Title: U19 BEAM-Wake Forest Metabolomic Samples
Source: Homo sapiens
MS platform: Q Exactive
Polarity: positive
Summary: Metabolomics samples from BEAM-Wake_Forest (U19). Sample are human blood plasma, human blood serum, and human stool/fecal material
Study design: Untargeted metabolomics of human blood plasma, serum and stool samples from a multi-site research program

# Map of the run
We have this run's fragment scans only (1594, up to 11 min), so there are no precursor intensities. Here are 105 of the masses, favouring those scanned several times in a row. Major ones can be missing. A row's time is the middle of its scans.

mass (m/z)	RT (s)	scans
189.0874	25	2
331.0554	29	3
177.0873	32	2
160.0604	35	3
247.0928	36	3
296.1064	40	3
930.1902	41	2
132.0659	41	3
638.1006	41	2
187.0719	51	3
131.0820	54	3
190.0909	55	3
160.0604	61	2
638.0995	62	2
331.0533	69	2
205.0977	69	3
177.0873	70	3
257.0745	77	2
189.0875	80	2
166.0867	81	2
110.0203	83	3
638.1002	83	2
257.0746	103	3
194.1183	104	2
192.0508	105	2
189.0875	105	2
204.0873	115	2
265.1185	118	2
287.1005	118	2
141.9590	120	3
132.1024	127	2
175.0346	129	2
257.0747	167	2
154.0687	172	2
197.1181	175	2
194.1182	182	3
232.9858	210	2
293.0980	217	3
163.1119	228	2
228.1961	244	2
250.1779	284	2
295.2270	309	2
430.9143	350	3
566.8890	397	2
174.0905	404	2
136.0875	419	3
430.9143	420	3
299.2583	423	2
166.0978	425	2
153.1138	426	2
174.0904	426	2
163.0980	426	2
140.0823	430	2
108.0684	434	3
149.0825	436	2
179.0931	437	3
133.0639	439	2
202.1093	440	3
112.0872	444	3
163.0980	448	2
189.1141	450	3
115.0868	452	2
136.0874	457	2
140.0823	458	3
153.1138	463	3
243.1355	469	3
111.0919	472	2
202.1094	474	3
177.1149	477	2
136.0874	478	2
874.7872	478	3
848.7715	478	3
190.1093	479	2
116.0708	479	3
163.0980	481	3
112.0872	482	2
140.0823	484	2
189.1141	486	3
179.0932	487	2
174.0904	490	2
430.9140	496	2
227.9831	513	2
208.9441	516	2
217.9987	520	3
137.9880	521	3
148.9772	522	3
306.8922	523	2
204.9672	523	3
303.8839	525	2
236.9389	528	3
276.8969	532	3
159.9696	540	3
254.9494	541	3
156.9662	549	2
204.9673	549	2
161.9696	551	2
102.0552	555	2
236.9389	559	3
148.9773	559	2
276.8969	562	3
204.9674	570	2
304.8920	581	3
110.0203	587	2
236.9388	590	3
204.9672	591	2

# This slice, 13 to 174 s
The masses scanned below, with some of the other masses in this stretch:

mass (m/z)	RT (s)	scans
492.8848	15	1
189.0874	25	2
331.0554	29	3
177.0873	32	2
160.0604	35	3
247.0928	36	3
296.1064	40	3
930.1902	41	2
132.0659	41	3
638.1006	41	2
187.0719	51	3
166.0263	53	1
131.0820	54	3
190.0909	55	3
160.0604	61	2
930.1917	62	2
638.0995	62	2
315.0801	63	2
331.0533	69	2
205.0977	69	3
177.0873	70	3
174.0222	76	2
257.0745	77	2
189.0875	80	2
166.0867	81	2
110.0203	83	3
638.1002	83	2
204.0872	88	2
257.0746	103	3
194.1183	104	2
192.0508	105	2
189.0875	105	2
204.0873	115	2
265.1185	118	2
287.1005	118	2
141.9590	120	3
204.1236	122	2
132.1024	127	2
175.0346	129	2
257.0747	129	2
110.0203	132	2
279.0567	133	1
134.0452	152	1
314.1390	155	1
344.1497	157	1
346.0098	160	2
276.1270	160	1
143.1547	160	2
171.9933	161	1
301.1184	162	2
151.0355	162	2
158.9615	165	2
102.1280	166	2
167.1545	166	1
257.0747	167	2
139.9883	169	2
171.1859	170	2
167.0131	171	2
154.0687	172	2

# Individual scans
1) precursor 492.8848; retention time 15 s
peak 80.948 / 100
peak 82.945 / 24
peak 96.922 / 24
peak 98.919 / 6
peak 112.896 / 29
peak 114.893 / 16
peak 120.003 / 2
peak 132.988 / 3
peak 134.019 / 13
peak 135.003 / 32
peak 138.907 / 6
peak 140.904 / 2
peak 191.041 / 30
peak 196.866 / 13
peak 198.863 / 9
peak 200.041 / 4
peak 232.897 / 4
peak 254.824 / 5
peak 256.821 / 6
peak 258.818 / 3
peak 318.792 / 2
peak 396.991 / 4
Likely inorganic or metal-containing ion.

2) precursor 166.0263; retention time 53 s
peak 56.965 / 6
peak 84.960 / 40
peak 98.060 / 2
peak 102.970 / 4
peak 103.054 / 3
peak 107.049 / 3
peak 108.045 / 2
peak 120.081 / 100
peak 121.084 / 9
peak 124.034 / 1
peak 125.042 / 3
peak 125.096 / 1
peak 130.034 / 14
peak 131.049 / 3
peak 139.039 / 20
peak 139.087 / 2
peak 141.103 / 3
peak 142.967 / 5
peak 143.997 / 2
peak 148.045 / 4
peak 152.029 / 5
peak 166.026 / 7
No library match. No confident formula.

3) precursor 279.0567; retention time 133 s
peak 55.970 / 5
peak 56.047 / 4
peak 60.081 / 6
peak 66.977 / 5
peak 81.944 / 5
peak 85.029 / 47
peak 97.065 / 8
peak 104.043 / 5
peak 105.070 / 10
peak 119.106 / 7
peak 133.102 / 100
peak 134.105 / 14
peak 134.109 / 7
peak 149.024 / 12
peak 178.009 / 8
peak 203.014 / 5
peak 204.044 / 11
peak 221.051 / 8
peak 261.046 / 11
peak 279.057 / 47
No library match. Tentative formulas, best first: C9H16N2O4PS+ 0.31; C10H16ClN2O3S+ 0.11. Mass differences fit H2O to 261.046. Small ions: 60.081 C3H10N+.

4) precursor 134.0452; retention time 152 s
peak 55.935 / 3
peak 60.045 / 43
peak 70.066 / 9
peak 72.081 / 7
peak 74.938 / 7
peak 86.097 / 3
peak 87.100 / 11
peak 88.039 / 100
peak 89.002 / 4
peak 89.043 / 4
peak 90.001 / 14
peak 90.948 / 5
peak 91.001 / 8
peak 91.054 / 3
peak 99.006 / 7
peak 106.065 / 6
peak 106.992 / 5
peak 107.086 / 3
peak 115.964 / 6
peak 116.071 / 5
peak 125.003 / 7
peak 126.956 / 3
[M+H]+ of C4H7NO4, probably Iminodiacetic acid, O=C(O)CNCC(=O)O. Likely class: Carboxylic acids and derivatives.
Ranked candidates for C4H7NO4 [M+H]+:
- Iminodiacetic acid, O=C(O)CNCC(=O)O (81%)
- none of these (19%)
Assigned peaks:
- 60.045 C2H6NO+ (loss of C2H2O3)
- 88.039 C3H6NO2+ (loss of CH2O2)

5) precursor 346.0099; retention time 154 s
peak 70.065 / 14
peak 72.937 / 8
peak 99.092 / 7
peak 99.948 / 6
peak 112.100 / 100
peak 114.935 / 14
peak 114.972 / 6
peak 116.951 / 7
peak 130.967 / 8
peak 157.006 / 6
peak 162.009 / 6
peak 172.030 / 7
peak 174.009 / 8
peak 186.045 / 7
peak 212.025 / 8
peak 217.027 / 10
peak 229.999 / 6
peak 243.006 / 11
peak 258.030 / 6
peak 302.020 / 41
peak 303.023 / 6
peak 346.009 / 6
Reads as iron adduct ion (FeC10H14N2O8+). A better scan would help confirm this.

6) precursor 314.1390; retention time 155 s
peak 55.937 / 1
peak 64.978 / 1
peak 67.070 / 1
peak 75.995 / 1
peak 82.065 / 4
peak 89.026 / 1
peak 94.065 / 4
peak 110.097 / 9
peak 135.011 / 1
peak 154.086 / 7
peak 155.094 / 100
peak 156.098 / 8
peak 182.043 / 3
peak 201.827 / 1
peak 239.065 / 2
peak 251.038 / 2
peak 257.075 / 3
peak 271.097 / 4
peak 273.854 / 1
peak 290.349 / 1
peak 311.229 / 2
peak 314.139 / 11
Tentative composition C18H20NO4+.
Assigned peaks:
- 94.065 C6H8N+
- 110.097 C7H12N+
- 154.086 C8H12NO2+ (loss of C10H8O2)
- 314.139 C18H20NO4+ precursor

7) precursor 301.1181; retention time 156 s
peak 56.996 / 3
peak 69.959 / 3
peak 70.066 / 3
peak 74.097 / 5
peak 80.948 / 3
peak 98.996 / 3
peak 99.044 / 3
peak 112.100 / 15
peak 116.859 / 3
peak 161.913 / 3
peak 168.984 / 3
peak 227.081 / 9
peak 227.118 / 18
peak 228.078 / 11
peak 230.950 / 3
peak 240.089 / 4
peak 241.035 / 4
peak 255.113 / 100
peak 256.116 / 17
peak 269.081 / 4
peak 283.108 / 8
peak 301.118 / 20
Tentative composition C16H17N2O4+.
Assigned peaks:
- 227.081 C13H11N2O2+ (loss of C3H6O2)
- 227.118 C14H15N2O+ (loss of C2H2O3)
- 228.078 C14H12O3+•
- 255.113 C15H15N2O2+ (loss of CH2O2)
- 283.108 C16H15N2O3+ (loss of H2O)
- 301.118 C16H17N2O4+ precursor

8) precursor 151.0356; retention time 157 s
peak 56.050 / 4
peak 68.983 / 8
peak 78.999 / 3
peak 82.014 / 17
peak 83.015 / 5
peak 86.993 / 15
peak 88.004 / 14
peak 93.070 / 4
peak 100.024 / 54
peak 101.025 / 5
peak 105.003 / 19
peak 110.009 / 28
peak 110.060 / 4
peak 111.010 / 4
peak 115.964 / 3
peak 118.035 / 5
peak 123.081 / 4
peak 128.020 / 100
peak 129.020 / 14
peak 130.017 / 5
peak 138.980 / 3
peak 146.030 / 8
Reads as magnesium adduct ion (MgC5H7N2O2+).

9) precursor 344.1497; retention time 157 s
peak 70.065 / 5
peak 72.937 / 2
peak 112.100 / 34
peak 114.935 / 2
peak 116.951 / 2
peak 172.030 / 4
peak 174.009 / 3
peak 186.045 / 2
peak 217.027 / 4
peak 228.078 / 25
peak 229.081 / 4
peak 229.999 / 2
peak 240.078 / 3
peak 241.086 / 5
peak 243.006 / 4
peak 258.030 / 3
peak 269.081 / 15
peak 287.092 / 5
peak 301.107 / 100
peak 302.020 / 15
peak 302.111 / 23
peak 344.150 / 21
Reads as iron adduct ion (FeC13H31NO4Na+). A better scan would help confirm this.

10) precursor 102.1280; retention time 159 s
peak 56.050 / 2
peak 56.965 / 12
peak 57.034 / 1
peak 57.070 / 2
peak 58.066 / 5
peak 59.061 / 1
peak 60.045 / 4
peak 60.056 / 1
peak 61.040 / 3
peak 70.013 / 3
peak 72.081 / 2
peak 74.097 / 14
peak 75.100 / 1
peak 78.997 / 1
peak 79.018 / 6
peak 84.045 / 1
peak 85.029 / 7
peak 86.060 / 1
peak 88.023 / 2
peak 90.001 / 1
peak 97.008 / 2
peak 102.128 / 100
Likely formula C6H15N ([M+H]+, ion C6H16N+).

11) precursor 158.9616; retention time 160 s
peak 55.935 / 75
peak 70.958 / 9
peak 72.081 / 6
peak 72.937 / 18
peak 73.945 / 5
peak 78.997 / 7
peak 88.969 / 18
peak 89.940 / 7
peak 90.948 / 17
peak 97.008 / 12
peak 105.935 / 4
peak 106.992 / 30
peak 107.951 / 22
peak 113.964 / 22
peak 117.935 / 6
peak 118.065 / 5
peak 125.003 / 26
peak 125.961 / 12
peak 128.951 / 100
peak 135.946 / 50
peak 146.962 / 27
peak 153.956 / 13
Likely salt cluster ion.

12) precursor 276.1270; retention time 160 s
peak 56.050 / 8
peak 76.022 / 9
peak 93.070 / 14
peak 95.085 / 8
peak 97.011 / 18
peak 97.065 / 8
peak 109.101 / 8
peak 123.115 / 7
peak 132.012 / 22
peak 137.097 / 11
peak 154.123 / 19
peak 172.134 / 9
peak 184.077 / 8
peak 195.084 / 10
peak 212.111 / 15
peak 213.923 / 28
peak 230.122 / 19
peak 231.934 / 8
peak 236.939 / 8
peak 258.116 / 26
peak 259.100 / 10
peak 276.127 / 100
Likely formula C12H21NO4S ([M+H]+, ion C12H22NO4S+).
Ranked candidates for C12H21NO4S [M+H]+:
- 2-(7-carboxyheptyl)-1,3-thiazolidine-4-carboxylic acid, O=C(O)CCCCCCCC1NC(C(=O)O)CS1 (16%)
- none of these (84%)
Assigned peaks:
- 56.050 C3H6N+
- 76.022 C2H6NS+
- 93.070 C7H9+ (loss of C5H13NO4S)
- 95.085 C7H11+ (loss of C5H11NO4S)
- 97.011 C5H5S+ (loss of C7H17NO4)
- 97.065 C6H9O+ (loss of C6H13NO3S)
- 109.101 C8H13+ (loss of C4H9NO4S)
- 132.012 C4H6NO2S+ (loss of C8H16O2)
- 137.097 C9H13O+ (loss of C3H9NO3S)
- 154.123 C9H16NO+ (loss of C3H6O3S)
- 172.134 C9H18NO2+ (loss of C3H4O2S)
- 195.084 C11H15OS+
- 212.111 C11H18NOS+ (loss of CH2O2 + H2O)
- 230.122 C11H20NO2S+ (loss of CH2O2)
- 258.116 C12H20NO3S+ (loss of H2O)
- 259.100 C12H19O4S+ (loss of NH3)
- 276.127 C12H22NO4S+ precursor

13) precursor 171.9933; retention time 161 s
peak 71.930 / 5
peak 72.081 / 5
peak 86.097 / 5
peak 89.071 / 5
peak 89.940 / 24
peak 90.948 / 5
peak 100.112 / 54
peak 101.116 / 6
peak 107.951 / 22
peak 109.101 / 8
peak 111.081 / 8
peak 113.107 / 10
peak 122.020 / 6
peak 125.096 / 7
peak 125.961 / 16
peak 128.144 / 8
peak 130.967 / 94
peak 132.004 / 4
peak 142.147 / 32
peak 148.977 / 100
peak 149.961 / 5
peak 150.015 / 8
Likely inorganic or metal-containing ion.

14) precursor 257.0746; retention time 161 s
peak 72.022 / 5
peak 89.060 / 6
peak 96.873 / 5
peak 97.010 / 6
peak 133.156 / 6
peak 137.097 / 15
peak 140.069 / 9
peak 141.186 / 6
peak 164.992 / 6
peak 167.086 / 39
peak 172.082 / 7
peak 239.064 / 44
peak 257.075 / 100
Tentative composition C14H13N2OS+. A better scan would help confirm this.
Assigned peaks:
- 97.010 C5H5S+ (loss of C9H8N2O)
- 167.086 C13H11+ (loss of CH2N2OS)
- 239.064 C14H11N2S+ (loss of H2O)
- 257.075 C14H13N2OS+ precursor

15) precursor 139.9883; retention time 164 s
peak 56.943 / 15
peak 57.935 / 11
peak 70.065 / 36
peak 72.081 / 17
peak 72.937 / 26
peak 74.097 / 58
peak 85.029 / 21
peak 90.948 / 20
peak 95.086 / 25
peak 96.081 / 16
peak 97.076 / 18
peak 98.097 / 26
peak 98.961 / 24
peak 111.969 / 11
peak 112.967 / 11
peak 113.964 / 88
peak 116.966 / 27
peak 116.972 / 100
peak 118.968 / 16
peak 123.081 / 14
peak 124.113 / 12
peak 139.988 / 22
Likely inorganic or metal-containing ion.

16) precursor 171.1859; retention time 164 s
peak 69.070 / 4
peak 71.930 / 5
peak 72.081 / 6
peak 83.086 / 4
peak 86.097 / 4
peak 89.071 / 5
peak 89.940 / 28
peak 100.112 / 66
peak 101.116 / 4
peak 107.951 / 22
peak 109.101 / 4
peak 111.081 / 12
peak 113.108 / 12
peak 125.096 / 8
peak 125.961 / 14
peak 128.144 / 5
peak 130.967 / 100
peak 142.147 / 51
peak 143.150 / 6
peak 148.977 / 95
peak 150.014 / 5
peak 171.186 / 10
The ion is C10H23N2+. A better scan would help confirm this. Some main peaks are unassigned, so the spectrum may be mixed.

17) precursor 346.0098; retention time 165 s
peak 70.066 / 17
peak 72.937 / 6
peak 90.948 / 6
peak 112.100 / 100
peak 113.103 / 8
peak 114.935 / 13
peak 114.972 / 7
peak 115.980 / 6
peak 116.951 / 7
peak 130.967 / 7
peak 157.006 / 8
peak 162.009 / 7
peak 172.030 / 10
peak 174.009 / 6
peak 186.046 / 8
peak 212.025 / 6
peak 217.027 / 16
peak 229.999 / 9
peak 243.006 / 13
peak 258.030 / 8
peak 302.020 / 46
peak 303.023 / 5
Reads as iron adduct ion (FeC10H14N2O8+). A better scan would help confirm this.

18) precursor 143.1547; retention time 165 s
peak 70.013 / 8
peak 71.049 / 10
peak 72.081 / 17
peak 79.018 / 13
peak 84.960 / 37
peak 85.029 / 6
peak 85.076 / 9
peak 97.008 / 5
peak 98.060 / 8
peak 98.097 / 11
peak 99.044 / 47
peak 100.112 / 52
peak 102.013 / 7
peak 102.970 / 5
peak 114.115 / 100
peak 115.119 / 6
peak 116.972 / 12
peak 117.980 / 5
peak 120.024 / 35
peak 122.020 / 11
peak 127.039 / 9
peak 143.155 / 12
Likely formula C8H18N2 ([M+H]+, ion C8H19N2+).
Assigned peaks:
- 72.081 C4H10N+ (loss of C4H9N)
- 85.076 C4H9N2+ (loss of C4H10)
- 98.097 C6H12N+ (loss of C2H7N)
- 100.112 C6H14N+ (loss of C2H5N)
- 143.155 C8H19N2+ precursor

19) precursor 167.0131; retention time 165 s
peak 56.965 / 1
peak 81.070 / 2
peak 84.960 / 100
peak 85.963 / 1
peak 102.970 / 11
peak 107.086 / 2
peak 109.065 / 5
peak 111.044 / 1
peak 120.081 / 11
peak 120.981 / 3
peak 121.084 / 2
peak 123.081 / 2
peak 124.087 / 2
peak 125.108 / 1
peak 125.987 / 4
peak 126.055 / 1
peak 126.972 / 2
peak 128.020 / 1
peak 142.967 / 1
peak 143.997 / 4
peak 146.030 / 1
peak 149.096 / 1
Reads as calcium adduct ion (CaC5H7N2O2+).

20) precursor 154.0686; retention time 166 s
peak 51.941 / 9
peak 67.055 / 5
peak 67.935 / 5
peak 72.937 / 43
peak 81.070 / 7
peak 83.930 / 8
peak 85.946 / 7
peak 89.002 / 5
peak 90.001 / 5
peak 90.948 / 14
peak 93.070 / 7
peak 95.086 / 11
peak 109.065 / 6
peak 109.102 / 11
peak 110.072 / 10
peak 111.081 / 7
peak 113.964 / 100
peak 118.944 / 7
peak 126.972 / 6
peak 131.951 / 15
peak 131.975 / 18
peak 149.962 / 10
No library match. No confident formula. Small ions: 95.086 C7H11+, 93.070 C7H9+, 81.070 C6H9+.

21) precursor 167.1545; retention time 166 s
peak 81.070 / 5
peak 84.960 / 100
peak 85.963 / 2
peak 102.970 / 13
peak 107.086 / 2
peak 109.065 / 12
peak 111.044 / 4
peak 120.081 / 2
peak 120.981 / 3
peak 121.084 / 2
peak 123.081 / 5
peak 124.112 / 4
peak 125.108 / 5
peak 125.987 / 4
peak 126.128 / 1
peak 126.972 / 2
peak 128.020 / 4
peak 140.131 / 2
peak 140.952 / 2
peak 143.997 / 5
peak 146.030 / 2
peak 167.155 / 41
Tentative composition C10H19N2+. The call may need more than this one scan. Some main peaks are unassigned, so the spectrum may be mixed.

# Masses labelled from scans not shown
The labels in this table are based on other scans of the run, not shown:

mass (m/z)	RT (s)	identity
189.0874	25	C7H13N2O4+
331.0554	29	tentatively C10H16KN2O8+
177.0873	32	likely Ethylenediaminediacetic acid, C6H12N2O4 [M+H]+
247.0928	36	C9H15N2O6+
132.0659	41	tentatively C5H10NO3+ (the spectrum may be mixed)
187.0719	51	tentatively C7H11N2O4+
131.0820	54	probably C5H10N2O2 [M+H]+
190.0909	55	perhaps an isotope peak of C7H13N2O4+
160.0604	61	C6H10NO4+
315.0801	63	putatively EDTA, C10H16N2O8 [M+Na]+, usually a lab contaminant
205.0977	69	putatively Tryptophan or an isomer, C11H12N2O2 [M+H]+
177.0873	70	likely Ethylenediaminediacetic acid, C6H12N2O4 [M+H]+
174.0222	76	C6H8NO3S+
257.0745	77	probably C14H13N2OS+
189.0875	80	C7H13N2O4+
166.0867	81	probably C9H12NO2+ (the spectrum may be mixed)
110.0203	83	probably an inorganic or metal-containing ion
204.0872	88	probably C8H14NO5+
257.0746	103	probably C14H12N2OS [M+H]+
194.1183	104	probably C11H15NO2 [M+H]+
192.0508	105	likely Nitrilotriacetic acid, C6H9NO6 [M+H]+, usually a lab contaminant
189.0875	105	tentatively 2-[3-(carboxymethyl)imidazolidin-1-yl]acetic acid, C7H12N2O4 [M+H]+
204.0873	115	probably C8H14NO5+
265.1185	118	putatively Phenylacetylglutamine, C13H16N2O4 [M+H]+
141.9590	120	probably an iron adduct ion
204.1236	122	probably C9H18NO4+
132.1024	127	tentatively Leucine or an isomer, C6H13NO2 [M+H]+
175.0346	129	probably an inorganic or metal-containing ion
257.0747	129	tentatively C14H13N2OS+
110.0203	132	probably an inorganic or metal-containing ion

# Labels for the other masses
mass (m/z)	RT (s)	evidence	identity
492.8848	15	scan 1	probably an inorganic or metal-containing ion
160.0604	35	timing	probably [M+H-NH3]+ of the molecule that gives 177.0873 (likely Ethylenediaminediacetic acid)
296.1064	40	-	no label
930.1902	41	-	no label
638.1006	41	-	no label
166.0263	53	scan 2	no label
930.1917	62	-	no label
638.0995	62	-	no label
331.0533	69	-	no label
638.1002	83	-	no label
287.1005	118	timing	probably [M+Na]+ of the molecule that gives 265.1185 (putatively Phenylacetylglutamine)
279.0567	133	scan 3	no label
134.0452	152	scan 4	likely Iminodiacetic acid, C4H7NO4 [M+H]+
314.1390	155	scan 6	tentatively C18H20NO4+
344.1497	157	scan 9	probably an iron adduct ion
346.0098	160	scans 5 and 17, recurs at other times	probably an iron adduct ion (perhaps background, or a peak's tail)
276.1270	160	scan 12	probably C12H21NO4S [M+H]+
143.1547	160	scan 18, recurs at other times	probably C8H18N2 [M+H]+ (perhaps background, or a peak's tail)
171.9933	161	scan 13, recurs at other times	probably an inorganic or metal-containing ion (perhaps background, or a peak's tail)
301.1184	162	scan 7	tentatively C16H17N2O4+
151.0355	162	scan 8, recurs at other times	probably a magnesium adduct ion (perhaps background, or a peak's tail)
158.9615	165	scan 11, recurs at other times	probably a salt cluster ion (perhaps background, or a peak's tail)
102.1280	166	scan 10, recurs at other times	probably C6H15N [M+H]+ (perhaps background, or a peak's tail)
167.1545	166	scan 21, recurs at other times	tentatively C10H19N2+ (the spectrum may be mixed) (perhaps background, or a peak's tail)
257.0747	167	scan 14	tentatively C14H13N2OS+
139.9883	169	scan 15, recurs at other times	probably an inorganic or metal-containing ion (perhaps background, or a peak's tail)
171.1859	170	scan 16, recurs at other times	probably C10H23N2+ (the spectrum may be mixed) (perhaps background, or a peak's tail)
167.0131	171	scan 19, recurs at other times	probably a calcium adduct ion (perhaps background, or a peak's tail)
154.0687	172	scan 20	no label

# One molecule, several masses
- At 32 s, 2 masses probably come from one molecule, likely Ethylenediaminediacetic acid (C6H12N2O4): 177.0873 [M+H]+ and 160.0604 [M+H-NH3]+.
- At 118 s, 2 masses probably come from one molecule, putatively Phenylacetylglutamine (C13H16N2O4): 265.1185 [M+H]+ and 287.1005 [M+Na]+.